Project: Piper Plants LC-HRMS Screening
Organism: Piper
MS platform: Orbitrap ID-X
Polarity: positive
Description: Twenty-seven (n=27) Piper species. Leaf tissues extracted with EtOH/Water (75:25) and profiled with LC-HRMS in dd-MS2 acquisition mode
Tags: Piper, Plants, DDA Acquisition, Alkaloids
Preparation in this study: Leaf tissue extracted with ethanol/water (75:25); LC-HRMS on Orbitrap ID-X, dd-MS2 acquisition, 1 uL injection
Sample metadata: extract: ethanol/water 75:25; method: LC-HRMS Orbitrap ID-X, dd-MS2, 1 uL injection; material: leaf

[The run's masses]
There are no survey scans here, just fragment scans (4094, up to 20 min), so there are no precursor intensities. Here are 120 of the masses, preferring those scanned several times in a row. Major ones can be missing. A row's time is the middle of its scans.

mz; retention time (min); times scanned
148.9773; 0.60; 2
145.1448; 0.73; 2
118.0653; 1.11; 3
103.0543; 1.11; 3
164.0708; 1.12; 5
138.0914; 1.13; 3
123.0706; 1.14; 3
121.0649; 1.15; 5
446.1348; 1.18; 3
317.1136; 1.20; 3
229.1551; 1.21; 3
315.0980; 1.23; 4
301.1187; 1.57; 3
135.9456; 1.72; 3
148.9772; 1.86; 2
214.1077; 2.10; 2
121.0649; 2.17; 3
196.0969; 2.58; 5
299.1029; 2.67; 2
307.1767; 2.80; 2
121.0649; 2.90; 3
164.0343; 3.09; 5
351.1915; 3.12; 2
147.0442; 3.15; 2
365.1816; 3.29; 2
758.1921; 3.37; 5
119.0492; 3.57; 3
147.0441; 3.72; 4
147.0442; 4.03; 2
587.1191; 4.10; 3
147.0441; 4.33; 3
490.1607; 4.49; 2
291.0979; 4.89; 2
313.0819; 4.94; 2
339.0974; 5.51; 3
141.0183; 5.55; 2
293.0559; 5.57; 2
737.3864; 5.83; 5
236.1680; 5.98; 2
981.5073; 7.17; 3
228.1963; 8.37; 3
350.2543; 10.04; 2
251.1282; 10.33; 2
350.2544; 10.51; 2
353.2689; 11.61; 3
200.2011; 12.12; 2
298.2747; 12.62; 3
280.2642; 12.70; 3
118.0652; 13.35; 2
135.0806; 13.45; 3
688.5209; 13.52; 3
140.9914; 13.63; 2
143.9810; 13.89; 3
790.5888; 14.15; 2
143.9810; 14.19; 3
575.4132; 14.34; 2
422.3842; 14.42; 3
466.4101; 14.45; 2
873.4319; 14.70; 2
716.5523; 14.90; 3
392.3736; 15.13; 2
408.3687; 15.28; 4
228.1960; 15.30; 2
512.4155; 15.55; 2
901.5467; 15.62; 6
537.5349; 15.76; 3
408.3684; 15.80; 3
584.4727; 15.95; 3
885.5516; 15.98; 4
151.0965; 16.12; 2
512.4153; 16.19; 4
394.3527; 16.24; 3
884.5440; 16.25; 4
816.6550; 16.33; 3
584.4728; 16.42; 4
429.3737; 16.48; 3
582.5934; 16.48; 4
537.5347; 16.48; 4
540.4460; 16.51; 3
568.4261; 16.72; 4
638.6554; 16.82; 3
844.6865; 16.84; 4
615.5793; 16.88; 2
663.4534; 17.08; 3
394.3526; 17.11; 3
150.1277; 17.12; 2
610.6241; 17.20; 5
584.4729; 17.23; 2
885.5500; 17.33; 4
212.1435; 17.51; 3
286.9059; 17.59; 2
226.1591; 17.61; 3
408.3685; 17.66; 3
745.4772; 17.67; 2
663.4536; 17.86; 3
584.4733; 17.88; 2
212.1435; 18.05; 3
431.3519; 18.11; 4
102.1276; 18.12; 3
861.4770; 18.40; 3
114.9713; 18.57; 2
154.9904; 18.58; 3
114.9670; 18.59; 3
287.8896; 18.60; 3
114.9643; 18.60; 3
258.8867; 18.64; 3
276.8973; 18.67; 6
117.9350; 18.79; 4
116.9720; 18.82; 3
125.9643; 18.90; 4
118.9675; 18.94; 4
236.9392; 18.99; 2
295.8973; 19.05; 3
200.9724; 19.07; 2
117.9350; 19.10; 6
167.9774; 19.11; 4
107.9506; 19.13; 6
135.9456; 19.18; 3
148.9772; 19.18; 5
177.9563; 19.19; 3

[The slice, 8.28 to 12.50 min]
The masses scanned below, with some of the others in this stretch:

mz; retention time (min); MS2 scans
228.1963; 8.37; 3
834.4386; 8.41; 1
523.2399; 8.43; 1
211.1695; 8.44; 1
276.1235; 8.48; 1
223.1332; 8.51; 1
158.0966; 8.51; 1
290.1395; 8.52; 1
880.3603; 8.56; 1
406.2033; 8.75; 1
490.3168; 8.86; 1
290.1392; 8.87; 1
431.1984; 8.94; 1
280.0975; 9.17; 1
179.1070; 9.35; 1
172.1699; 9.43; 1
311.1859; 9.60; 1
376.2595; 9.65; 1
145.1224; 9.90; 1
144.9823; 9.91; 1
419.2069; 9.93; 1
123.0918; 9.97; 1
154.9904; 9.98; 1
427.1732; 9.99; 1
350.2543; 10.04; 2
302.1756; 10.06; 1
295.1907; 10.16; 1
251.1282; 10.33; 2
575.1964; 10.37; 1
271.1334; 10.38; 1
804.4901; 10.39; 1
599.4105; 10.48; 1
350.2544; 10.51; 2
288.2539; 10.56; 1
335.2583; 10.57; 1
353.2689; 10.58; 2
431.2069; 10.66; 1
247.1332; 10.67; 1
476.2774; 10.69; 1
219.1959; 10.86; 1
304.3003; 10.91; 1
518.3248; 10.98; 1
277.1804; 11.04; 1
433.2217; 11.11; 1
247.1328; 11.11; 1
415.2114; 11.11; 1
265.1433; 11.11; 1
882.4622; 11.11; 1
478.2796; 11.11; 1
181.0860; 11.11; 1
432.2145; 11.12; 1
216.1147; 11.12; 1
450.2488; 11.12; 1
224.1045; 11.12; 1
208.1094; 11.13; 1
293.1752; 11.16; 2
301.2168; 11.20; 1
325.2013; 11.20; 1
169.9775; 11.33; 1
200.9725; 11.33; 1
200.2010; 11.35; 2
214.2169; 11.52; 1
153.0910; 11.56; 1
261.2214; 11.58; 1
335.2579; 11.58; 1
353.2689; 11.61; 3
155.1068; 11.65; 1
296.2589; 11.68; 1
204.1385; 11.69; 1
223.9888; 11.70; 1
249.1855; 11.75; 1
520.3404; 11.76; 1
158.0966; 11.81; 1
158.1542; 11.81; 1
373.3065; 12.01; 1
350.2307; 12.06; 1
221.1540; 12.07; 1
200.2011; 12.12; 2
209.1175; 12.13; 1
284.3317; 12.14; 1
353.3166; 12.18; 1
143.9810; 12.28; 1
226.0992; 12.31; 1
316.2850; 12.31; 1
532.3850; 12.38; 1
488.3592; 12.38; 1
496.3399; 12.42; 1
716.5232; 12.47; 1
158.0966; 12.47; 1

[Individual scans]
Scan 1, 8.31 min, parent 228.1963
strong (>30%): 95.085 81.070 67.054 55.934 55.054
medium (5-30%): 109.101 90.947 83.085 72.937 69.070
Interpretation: The ion is C13H26NO2+. Confidence 0.98.
Assigned peaks: 55.054 = C4H7+; 67.054 = C5H7+; 69.070 = C5H9+; 81.070 = C6H9+; 83.085 = C6H11+; 95.085 = C7H11+; 109.101 = C8H13+

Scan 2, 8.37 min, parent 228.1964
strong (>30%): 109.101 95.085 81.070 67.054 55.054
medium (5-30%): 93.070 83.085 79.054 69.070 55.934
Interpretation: The ion is C13H26NO2+. Confidence 1.00.
Assigned peaks: 55.054 = C4H7+; 67.054 = C5H7+; 69.070 = C5H9+; 79.054 = C6H7+; 81.070 = C6H9+; 83.085 = C6H11+; 93.070 = C7H9+; 95.085 = C7H11+; 109.101 = C8H13+

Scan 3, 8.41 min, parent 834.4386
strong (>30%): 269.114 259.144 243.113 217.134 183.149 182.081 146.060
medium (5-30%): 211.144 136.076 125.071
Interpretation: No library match. No formula scored well. Low-mass fragments fit 136.076 C8H10NO+, 125.071 C6H9N2O+.

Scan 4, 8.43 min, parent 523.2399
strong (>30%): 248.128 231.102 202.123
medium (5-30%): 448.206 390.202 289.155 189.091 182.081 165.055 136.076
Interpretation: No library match. Tentative formulas, best first: C24H35N4O9+, score 0.20. Losses from the precursor: C2H5NO2 to 448.206. Low-mass fragments fit 136.076 C8H10NO+.

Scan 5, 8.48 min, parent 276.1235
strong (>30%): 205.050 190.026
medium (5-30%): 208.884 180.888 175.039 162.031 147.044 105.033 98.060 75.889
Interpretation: Ion C15H18NO4+, likely [M+H]+ of C15H17NO4; structure open. Confidence 0.97.
Assigned peaks: 98.060 = C5H8NO+; 105.033 = C7H5O+; 147.044 = C9H7O2+; 175.039 = C10H7O3+; 190.026 = C10H6O4+•; 205.050 = C11H9O4+ loss of C4H9N
Chance of each structure for C15H17NO4 [M+H]+: COc1cc2c(cc1C=CC(=O)N1CCCC1)OCO2: 19%; COc1cc(C=CC(=O)N2CCCC2)cc2c1OCO2: 5%; something else: 76%

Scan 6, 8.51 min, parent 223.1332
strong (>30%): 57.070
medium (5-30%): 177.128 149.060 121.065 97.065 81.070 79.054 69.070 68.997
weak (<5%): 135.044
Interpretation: The ion is C13H19O3+. Confidence 1.00.
Assigned peaks: 57.070 = C4H9+; 68.997 = C3HO2+; 69.070 = C5H9+; 79.054 = C6H7+; 81.070 = C6H9+; 97.065 = C6H9O+; 121.065 = C8H9O+; 135.044 = C8H7O2+ loss of C5H12O; 149.060 = C9H9O2+ loss of C4H10O; 177.128 = C12H17O+ loss of CH2O2

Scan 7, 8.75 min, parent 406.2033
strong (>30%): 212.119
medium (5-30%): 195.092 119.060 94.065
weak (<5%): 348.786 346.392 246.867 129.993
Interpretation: The ion is C26H24N5+. Confidence 0.98. Class: Benzene and substituted derivatives.
Assigned peaks: 94.065 = C6H8N+; 119.060 = C7H7N2+; 195.092 = C13H11N2+; 212.119 = C13H14N3+

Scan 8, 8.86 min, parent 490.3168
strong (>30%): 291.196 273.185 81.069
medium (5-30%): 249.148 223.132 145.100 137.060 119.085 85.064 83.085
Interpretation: Tentative composition C28H44NO6+. Confidence 0.70.
Assigned peaks: 81.069 = C6H9+; 83.085 = C6H11+; 85.064 = C5H9O+; 119.085 = C9H11+; 137.060 = C8H9O2+; 145.100 = C11H13+; 223.132 = C13H19O3+; 249.148 = C15H21O3+; 273.185 = C18H25O2+; 291.196 = C18H27O3+

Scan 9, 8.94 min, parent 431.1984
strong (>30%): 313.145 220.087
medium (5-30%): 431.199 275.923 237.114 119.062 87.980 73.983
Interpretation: Tentatively 2-N,2-N,4-N,6-N-tetraphenyl-1,3,5-triazine-2,4,6-triamine, c1ccc(Nc2nc(Nc3ccccc3)nc(N(c3ccccc3)c3ccccc3)n2)cc1 (C27H22N6, [M+H]+). Confidence 0.67.
Assigned peaks: 220.087 = C14H10N3+; 237.114 = C14H13N4+; 313.145 = C20H17N4+; 431.199 = C27H23N6+ (precursor)
Chance of each structure for C27H22N6 [M+H]+: 2-N,2-N,4-N,6-N-tetraphenyl-1,3,5-triazine-2,4,6-triamine, c1ccc(Nc2nc(Nc3ccccc3)nc(N(c3ccccc3)c3ccccc3)n2)cc1: 67%; something else: 33%

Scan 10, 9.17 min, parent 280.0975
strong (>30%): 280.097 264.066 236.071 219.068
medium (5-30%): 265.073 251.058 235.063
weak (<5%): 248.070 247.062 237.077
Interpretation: Ion C17H14NO3+, likely [M+H]+ of C17H13NO3; structure open. Confidence 0.94.
Assigned peaks: 219.068 = C15H9NO+•; 236.071 = C15H10NO2+ loss of C2H4O; 264.066 = C16H10NO3+ loss of CH4; 265.073 = C16H11NO3+•; 280.097 = C17H14NO3+ (precursor)
Chance of each structure for C17H13NO3 [M+H]+: Aristolactam BII, COc1cc2c3c(cc4ccccc4c3c1OC)N=C2O: 22%; COc1cc2ccnc3c2c(c1OC)-c1cc(O)ccc1-3: 7%; COc1cc2ccnc3c2c(c1OC)-c1c(O)cccc1-3: 4%; something else: 67%

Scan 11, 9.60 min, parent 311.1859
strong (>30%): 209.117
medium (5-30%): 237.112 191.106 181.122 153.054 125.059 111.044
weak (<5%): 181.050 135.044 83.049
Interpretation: Ion C17H27O5+, likely [M+H]+ of C17H26O5; structure open. Confidence 0.90.
Assigned peaks: 111.044 = C6H7O2+; 125.059 = C7H9O2+; 153.054 = C8H9O3+; 181.122 = C11H17O2+; 191.106 = C12H15O2+; 209.117 = C12H17O3+; 237.112 = C13H17O4+ loss of C4H10O

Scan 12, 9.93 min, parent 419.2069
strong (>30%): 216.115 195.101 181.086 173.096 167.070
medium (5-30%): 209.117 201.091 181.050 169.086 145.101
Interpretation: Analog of Fragransin B2 (COc1cc(C2OC(c3cc(OC)c(O)c(OC)c3)C(C)C2C)cc(OC)c1O); mass difference +14.0157, +CH2. Ion C23H31O7+, neutral C23H30O7. The link is tentative.
Assigned peaks: 145.101 = C11H13+; 167.070 = C9H11O3+; 169.086 = C9H13O3+; 173.096 = C12H13O+; 181.050 = C9H9O4+; 181.086 = C10H13O3+; 195.101 = C11H15O3+; 201.091 = C13H13O2+; 209.117 = C12H17O3+; 216.115 = C14H16O2+•

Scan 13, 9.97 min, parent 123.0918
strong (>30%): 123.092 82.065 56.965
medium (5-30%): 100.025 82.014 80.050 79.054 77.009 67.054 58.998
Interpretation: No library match. No formula scored well. Low-mass fragments fit 82.065 C5H8N+, 80.050 C5H6N+, 79.054 C6H7+, 67.054 C5H7+.

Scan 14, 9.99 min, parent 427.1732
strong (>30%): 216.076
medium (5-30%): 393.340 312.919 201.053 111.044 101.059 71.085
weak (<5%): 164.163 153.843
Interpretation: Tentative composition C22H28NaO7+. Confidence 0.63.
Assigned peaks: 71.085 = C5H11+; 101.059 = C5H9O2+; 111.044 = C6H7O2+; 201.053 = C10H10NaO3+; 216.076 = C11H13NaO3+•
Chance of each structure for C22H28O7 [M+Na]+: C=CCc1cc(OC)c(OC(C)C(O)c2cc(OC)c(O)c(OC)c2)c(OC)c1: 8%; C=CCc1cc(OC)c(OC(C)C(O)c2cc(O)c(OC)c(OC)c2)c(OC)c1: 8%; C=CCc1cc(OC)c(OC(C)C(O)c2ccc(OC)c(OC)c2O)c(OC)c1 (in silico): 5%; something else: 79%

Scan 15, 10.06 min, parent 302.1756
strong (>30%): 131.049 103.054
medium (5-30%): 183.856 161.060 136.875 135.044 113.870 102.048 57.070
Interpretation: The ion is C18H24NO3+. Confidence 1.00. Class: Benzodioxoles.
Assigned peaks: 57.070 = C4H9+; 103.054 = C8H7+; 131.049 = C9H7O+; 135.044 = C8H7O2+; 161.060 = C10H9O2+

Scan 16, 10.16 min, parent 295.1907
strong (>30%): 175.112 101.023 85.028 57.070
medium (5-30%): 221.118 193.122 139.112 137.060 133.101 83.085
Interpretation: The ion is C17H27O4+. Confidence 1.00.
Assigned peaks: 57.070 = C4H9+; 83.085 = C6H11+; 85.028 = C4H5O2+; 101.023 = C4H5O3+; 133.101 = C10H13+; 137.060 = C8H9O2+; 139.112 = C9H15O+; 175.112 = C12H15O+; 193.122 = C12H17O2+; 221.118 = C13H17O3+ loss of C4H10O

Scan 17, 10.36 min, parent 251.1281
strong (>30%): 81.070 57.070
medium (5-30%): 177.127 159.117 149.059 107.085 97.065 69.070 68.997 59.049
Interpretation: Ion C14H19O4+, likely [M+H]+ of C14H18O4; structure open. Confidence 0.98.
Assigned peaks: 57.070 = C4H9+; 59.049 = C3H7O+; 68.997 = C3HO2+; 69.070 = C5H9+; 81.070 = C6H9+; 97.065 = C6H9O+; 107.085 = C8H11+; 149.059 = C9H9O2+; 159.117 = C12H15+ loss of C2H4O4; 177.127 = C12H17O+ loss of C2H2O3
Chance of each structure for C14H18O4 [M+H]+: 3,6-ditert-butylfuro[3,2-b]furan-2,5-dione, CC(C)(C)C1=C2OC(=O)C(C(C)(C)C)=C2OC1=O: 10%; 1,4-ditert-butylfuro[3,4-c]furan-3,6-dione, CC(C)(C)C1=C2C(=O)OC(C(C)(C)C)=C2C(=O)O1: 7%; C=CC1(C)COC(=O)C12OC(C(C)CC)=CC2=O: 6%; something else: 77%

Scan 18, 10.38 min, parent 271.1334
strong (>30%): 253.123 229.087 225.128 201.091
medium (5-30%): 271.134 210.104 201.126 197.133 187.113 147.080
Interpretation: The ion is C17H19O3+. Confidence 0.99.
Assigned peaks: 147.080 = C10H11O+; 197.133 = C15H17+ loss of C2H2O3; 201.091 = C13H13O2+ loss of C4H6O; 201.126 = C14H17O+ loss of C3H2O2; 210.104 = C15H14O+•; 225.128 = C16H17O+ loss of CH2O2; 229.087 = C14H13O3+ loss of C3H6; 253.123 = C17H17O2+ loss of H2O; 271.134 = C17H19O3+ (precursor)

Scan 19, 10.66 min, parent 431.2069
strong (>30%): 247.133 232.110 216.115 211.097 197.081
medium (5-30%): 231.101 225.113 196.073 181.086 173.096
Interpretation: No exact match. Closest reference: 3,4-dimethyl-2,5-bis(3,4,5-trimethoxyphenyl)oxolane, COc1cc(C2OC(c3cc(OC)c(OC)c(OC)c3)C(C)C2C)cc(OC)c1OC ([M+H-H2O]+ 415.2115), shifted by +15.9949 (+O). That gives C24H31O7+. The scaffold is a hypothesis.
Assigned peaks: 173.096 = C12H13O+; 181.086 = C10H13O3+; 196.073 = C10H12O4+•; 197.081 = C10H13O4+; 211.097 = C11H15O4+; 216.115 = C14H16O2+•; 225.113 = C12H17O4+; 232.110 = C14H16O3+•; 247.133 = C15H19O3+

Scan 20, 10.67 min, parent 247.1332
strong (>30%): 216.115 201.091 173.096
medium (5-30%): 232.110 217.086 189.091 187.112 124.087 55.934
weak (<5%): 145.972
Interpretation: The ion is C15H19O3+. Confidence 1.00. Class: Naphthalenes.
Assigned peaks: 173.096 = C12H13O+ loss of C3H6O2; 187.112 = C13H15O+ loss of C2H4O2; 189.091 = C12H13O2+ loss of C3H6O; 201.091 = C13H13O2+ loss of C2H6O; 216.115 = C14H16O2+•; 217.086 = C13H13O3+ loss of C2H6

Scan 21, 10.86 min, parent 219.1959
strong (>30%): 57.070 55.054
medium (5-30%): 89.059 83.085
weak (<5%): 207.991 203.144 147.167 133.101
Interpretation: Ion C12H27O3+, likely [M+H]+ of C12H26O3; structure open. Confidence 0.99. Class: Organooxygen compounds.
Assigned peaks: 55.054 = C4H7+; 57.070 = C4H9+; 83.085 = C6H11+
Chance of each structure for C12H26O3 [M+H]+: 1-[2-(2-butoxyethoxy)ethoxy]butane, CCCCOCCOCCOCCCC: 16%; 2-(2-octoxyethoxy)ethanol, CCCCCCCCOCCOCCO: 3%; something else: 81%

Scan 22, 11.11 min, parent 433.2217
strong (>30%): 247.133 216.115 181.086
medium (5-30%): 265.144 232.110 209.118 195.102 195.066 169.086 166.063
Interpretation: Neutral formula C24H32O7 ([M+H]+); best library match 3,4-dimethyl-2,5-bis(3,4,5-trimethoxyphenyl)oxolane, SMILES O(C)c1cc(C2OC(c3cc(OC)c(OC)c(OC)c3)C(C)C2C)cc(OC)c1OC. Class: Furanoid lignans.
Assigned peaks: 169.086 = C9H13O3+; 181.086 = C10H13O3+; 195.066 = C10H11O4+; 195.102 = C11H15O3+; 209.118 = C12H17O3+; 216.115 = C14H16O2+•; 232.110 = C14H16O3+•; 247.133 = C15H19O3+; 265.144 = C15H21O4+

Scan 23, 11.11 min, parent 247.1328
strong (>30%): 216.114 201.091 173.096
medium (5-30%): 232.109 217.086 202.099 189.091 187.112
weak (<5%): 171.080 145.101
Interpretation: The ion is C15H19O3+. Confidence 1.00. Class: Naphthalenes.
Assigned peaks: 145.101 = C11H13+; 171.080 = C12H11O+ loss of C3H8O2; 173.096 = C12H13O+ loss of C3H6O2; 187.112 = C13H15O+ loss of C2H4O2; 189.091 = C12H13O2+ loss of C3H6O; 201.091 = C13H13O2+ loss of C2H6O; 216.114 = C14H16O2+•; 217.086 = C13H13O3+ loss of C2H6; 232.109 = C14H16O3+•

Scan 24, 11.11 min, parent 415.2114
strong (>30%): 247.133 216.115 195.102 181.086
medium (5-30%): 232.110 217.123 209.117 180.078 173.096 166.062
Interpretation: Comes out with scan 22, and together they fit one molecule, C24H32O7, as [M+H]+ there and [M+H-H2O]+ here. Neutral formula C24H32O7 ([M+H-H2O]+); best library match 3,4-dimethyl-2,5-bis(3,4,5-trimethoxyphenyl)oxolane, SMILES O(C)c1c(OC)cc(C2OC(c3cc(OC)c(OC)c(OC)c3)C(C)C2C)cc1OC.
Assigned peaks: 166.062 = C9H10O3+•; 173.096 = C12H13O+; 180.078 = C10H12O3+•; 181.086 = C10H13O3+; 195.102 = C11H15O3+; 209.117 = C12H17O3+; 216.115 = C14H16O2+•; 217.123 = C14H17O2+; 232.110 = C14H16O3+•; 247.133 = C15H19O3+

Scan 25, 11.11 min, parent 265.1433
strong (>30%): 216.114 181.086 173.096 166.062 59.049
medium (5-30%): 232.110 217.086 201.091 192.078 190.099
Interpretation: The ion is C15H21O4+. Confidence 0.99.
Assigned peaks: 59.049 = C3H7O+; 166.062 = C9H10O3+•; 173.096 = C12H13O+ loss of C3H8O3; 181.086 = C10H13O3+ loss of C5H8O; 190.099 = C12H14O2+•; 192.078 = C11H12O3+•; 201.091 = C13H13O2+; 216.114 = C14H16O2+•; 217.086 = C13H13O3+; 232.110 = C14H16O3+•

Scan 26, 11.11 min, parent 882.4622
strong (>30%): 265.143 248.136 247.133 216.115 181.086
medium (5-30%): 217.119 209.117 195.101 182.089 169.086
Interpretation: Elutes with scan 22, and the two masses fit one molecule, C24H32O7, as [M+H]+ there and [2M+NH4]+ here. 3,4-dimethyl-2,5-bis(3,4,5-trimethoxyphenyl)oxolane, C24H32O7, [2M+NH4]+, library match (level 2). SMILES COc1cc(C2OC(c3cc(OC)c(OC)c(OC)c3)C(C)C2C)cc(OC)c1OC.
Assigned peaks: 169.086 = C9H13O3+; 181.086 = C10H13O3+; 195.101 = C11H15O3+; 209.117 = C12H17O3+; 216.115 = C14H16O2+•; 247.133 = C15H19O3+; 265.143 = C15H21O4+

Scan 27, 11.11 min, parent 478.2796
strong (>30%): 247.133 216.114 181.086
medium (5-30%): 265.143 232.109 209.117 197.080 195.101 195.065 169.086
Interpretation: Ion C26H40NO7+, likely [M+NH4]+ of C26H36O7; structure open. Confidence 0.95.
Assigned peaks: 169.086 = C9H13O3+; 181.086 = C10H13O3+; 195.065 = C10H11O4+; 195.101 = C11H15O3+; 197.080 = C10H13O4+; 209.117 = C12H17O3+; 216.114 = C14H16O2+•; 232.109 = C14H16O3+•; 247.133 = C15H19O3+; 265.143 = C15H21O4+
Chance of each structure for C26H36O7 [M+NH4]+: CCCOc1c(OC)cc(C2OC(c3cc(OC)c(OC)c(OC)c3)C(C)C2C)cc1OC (in silico): 14%; something else: 86%

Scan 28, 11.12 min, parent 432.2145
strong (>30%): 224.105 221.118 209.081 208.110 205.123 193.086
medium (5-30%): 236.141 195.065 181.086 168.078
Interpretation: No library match. Tentative formulas, best first: C20H35NO7P+, score 0.38.

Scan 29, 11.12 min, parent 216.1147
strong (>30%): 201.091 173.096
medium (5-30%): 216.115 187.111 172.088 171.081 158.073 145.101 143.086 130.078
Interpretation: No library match. No formula scored well. Low-mass fragments fit 145.101 C11H13+, 143.086 C11H11+.

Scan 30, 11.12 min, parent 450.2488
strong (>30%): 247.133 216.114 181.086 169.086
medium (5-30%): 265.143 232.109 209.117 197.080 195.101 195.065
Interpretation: Comes out with scan 22, and the two masses fit one molecule, C24H32O7, as [M+H]+ there and [M+NH4]+ here. Level 2: 3,4-dimethyl-2,5-bis(3,4,5-trimethoxyphenyl)oxolane | C24H32O7 | [M+NH4]+ | COc1cc(C2OC(c3cc(OC)c(OC)c(OC)c3)C(C)C2C)cc(OC)c1OC. Compound class: Lignans, neolignans and related compounds > Furanoid lignans.
Assigned peaks: 169.086 = C9H13O3+; 181.086 = C10H13O3+; 195.065 = C10H11O4+; 195.101 = C11H15O3+; 197.080 = C10H13O4+; 209.117 = C12H17O3+; 216.114 = C14H16O2+•; 232.109 = C14H16O3+•; 247.133 = C15H19O3+; 265.143 = C15H21O4+

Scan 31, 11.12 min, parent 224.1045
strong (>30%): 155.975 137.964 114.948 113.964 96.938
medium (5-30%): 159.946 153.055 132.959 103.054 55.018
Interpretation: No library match. No formula scored well. Low-mass fragments fit 153.055 C8H9O3+, 103.054 C8H7+, 55.018 C3H3O+.

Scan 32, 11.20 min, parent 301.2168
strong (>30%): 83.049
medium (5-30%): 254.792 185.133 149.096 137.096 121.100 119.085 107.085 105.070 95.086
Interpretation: The ion is C20H29O2+. Confidence 0.99.
Assigned peaks: 83.049 = C5H7O+; 95.086 = C7H11+; 105.070 = C8H9+; 107.085 = C8H11+; 119.085 = C9H11+; 121.100 = C9H13+; 137.096 = C9H13O+; 149.096 = C10H13O+; 185.133 = C14H17+

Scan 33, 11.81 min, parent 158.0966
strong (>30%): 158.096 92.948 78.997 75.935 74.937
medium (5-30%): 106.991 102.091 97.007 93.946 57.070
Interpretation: Tentative composition C11H12N+. The call may need more than this one scan. Some main peaks are unassigned, so the spectrum may be mixed.

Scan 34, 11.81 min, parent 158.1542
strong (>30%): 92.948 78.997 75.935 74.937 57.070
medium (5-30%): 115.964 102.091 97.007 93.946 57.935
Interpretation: Tentative composition C9H20NO+. Some main peaks are unassigned, so the spectrum may be mixed.

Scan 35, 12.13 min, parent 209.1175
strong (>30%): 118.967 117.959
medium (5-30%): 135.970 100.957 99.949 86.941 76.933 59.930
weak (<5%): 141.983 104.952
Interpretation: The ion is C12H17O3+. This scan alone may not settle the call. Some main peaks are unassigned, so the spectrum may be mixed.

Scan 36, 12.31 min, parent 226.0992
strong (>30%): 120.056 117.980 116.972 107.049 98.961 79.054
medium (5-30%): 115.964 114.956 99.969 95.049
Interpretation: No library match. No formula scored well. Low-mass fragments fit 120.056 C6H6N3+, 107.049 C7H7O+, 95.049 C6H7O+, 79.054 C6H7+.

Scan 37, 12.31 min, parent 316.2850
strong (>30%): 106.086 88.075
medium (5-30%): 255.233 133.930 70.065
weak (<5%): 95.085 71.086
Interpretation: [M+H]+ of C18H37NO3; probably N,N-bis(2-hydroxyethyl)tetradecanamide, CCCCCCCCCCCCCC(=O)N(CCO)CCO or a near isomer. Confidence 0.73. Class: Fatty Acyls.
Assigned peaks: 70.065 = C4H8N+; 88.075 = C4H10NO+; 106.086 = C4H12NO2+

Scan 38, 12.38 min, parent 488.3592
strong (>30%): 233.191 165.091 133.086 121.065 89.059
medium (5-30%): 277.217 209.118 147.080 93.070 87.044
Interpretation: Likely CC(C)(C)CC(C)(C)c1ccc(OCCOCCOCCOCCOCCOCCO)cc1 (C26H46O7, [M+NH4]+). Confidence 0.75. Class: Benzene and substituted derivatives.
Assigned peaks: 87.044 = C4H7O2+; 93.070 = C7H9+; 121.065 = C8H9O+; 147.080 = C10H11O+; 165.091 = C10H13O2+; 209.118 = C12H17O3+; 233.191 = C16H25O+
Chance of each structure for C26H46O7 [M+NH4]+: CC(C)(C)CC(C)(C)c1ccc(OCCOCCOCCOCCOCCOCCO)cc1: 75%; something else: 25%

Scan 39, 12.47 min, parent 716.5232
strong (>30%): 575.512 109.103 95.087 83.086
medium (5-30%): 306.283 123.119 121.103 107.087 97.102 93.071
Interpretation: The ion is C39H75NO8P+.

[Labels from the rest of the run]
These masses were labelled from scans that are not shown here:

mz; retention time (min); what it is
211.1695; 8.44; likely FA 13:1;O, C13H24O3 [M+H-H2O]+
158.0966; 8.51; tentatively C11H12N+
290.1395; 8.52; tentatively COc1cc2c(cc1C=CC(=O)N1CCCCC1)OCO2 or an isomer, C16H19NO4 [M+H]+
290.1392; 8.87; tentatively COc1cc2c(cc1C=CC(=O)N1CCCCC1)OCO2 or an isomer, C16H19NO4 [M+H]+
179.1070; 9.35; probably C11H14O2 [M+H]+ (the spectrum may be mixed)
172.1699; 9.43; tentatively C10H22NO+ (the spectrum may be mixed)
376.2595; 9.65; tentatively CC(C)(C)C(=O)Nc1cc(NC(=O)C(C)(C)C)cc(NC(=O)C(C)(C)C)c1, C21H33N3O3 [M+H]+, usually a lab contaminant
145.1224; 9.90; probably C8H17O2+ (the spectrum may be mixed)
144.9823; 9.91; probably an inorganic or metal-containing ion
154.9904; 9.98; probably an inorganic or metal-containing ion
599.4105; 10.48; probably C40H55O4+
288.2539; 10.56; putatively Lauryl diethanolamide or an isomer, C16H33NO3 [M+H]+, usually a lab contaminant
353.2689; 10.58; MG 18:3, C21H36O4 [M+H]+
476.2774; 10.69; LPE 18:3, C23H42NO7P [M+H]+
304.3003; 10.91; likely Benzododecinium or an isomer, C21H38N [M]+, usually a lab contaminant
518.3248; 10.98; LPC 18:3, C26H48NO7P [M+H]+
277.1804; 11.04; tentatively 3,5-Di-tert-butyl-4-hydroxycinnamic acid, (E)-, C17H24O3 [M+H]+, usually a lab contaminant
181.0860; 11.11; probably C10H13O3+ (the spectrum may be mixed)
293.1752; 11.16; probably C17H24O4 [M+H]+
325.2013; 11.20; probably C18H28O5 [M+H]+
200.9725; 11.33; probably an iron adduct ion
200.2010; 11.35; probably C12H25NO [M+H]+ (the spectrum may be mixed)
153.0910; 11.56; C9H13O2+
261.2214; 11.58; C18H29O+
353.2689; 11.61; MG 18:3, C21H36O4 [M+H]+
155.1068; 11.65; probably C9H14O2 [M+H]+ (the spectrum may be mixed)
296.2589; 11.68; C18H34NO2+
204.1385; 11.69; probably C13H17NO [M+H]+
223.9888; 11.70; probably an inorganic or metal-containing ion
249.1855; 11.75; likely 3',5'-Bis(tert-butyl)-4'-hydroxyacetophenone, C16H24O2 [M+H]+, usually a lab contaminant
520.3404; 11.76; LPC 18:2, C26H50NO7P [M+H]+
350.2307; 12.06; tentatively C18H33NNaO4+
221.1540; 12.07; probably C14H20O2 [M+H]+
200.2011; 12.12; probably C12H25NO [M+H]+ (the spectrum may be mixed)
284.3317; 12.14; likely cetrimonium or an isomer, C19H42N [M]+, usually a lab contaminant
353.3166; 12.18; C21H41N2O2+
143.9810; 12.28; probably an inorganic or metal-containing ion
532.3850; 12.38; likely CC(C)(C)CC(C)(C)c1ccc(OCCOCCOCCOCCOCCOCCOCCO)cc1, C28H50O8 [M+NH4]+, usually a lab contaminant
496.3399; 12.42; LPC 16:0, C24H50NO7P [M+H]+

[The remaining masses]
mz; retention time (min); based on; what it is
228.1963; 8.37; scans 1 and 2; C13H26NO2+
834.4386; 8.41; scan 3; unknown
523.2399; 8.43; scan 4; unknown
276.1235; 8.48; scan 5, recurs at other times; probably C15H17NO4 [M+H]+ (perhaps background, or a peak's tail)
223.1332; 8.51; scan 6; C13H19O3+
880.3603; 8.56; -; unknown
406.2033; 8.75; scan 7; C26H24N5+
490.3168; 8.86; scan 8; tentatively C28H44NO6+
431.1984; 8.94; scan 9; tentatively 2-N,2-N,4-N,6-N-tetraphenyl-1,3,5-triazine-2,4,6-triamine, C27H22N6 [M+H]+, usually a lab contaminant
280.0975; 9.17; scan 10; probably C17H13NO3 [M+H]+
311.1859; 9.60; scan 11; probably C17H26O5 [M+H]+
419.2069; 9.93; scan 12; C23H31O7+
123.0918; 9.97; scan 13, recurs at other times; unknown (perhaps background, or a peak's tail)
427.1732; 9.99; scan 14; tentatively C22H28NaO7+
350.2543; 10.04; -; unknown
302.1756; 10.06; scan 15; C18H24NO3+
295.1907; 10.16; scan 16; C17H27O4+
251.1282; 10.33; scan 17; probably C14H18O4 [M+H]+
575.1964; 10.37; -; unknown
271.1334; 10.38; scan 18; C17H19O3+
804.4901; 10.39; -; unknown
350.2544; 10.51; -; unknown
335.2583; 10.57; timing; probably [M+H-H2O]+ of the molecule that gives 353.2689 (MG 18:3)
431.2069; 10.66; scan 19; C24H31O7+
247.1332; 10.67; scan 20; C15H19O3+
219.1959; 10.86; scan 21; probably C12H26O3 [M+H]+
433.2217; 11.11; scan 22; putatively 3,4-dimethyl-2,5-bis(3,4,5-trimethoxyphenyl)oxolane, C24H32O7 [M+H]+
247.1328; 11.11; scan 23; C15H19O3+
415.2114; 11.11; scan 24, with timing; probably [M+H-H2O]+ of the molecule that gives 433.2217 (C24H32O7)
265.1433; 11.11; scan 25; C15H21O4+
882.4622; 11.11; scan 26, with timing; probably [2M+NH4]+ of the molecule that gives 433.2217 (C24H32O7)
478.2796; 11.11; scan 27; probably C26H36O7 [M+NH4]+
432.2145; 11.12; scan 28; unknown
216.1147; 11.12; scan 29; unknown
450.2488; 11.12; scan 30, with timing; probably [M+NH4]+ of the molecule that gives 433.2217 (C24H32O7)
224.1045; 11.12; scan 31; unknown
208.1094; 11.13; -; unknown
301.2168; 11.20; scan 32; C20H29O2+
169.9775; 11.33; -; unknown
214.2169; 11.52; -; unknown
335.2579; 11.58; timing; probably [M+H-H2O]+ of the molecule that gives 353.2689 (MG 18:3)
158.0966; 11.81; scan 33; tentatively C11H12N+ (the spectrum may be mixed)
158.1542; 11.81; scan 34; tentatively C9H20NO+ (the spectrum may be mixed)
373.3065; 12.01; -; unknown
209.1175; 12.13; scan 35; probably C12H17O3+ (the spectrum may be mixed)
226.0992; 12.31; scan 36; unknown
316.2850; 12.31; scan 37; likely N,N-bis(2-hydroxyethyl)tetradecanamide or an isomer, C18H37NO3 [M+H]+, usually a lab contaminant
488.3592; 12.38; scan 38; likely CC(C)(C)CC(C)(C)c1ccc(OCCOCCOCCOCCOCCOCCO)cc1, C26H46O7 [M+NH4]+, usually a lab contaminant
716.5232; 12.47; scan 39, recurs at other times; probably C39H75NO8P+ (perhaps background, or a peak's tail)
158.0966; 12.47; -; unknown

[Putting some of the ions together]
- At 10.58 min, 2 masses probably come from one molecule, MG 18:3 (C21H36O4): 353.2689 [M+H]+ and 335.2583 [M+H-H2O]+.
- At 11.11 min, 4 masses probably come from one molecule, putatively 3,4-dimethyl-2,5-bis(3,4,5-trimethoxyphenyl)oxolane (C24H32O7): 433.2217 [M+H]+, 450.2488 [M+NH4]+, 415.2114 [M+H-H2O]+ and 882.4622 [2M+NH4]+.
- At 11.61 min, 2 masses probably come from one molecule, MG 18:3 (C21H36O4): 353.2689 [M+H]+ and 335.2579 [M+H-H2O]+.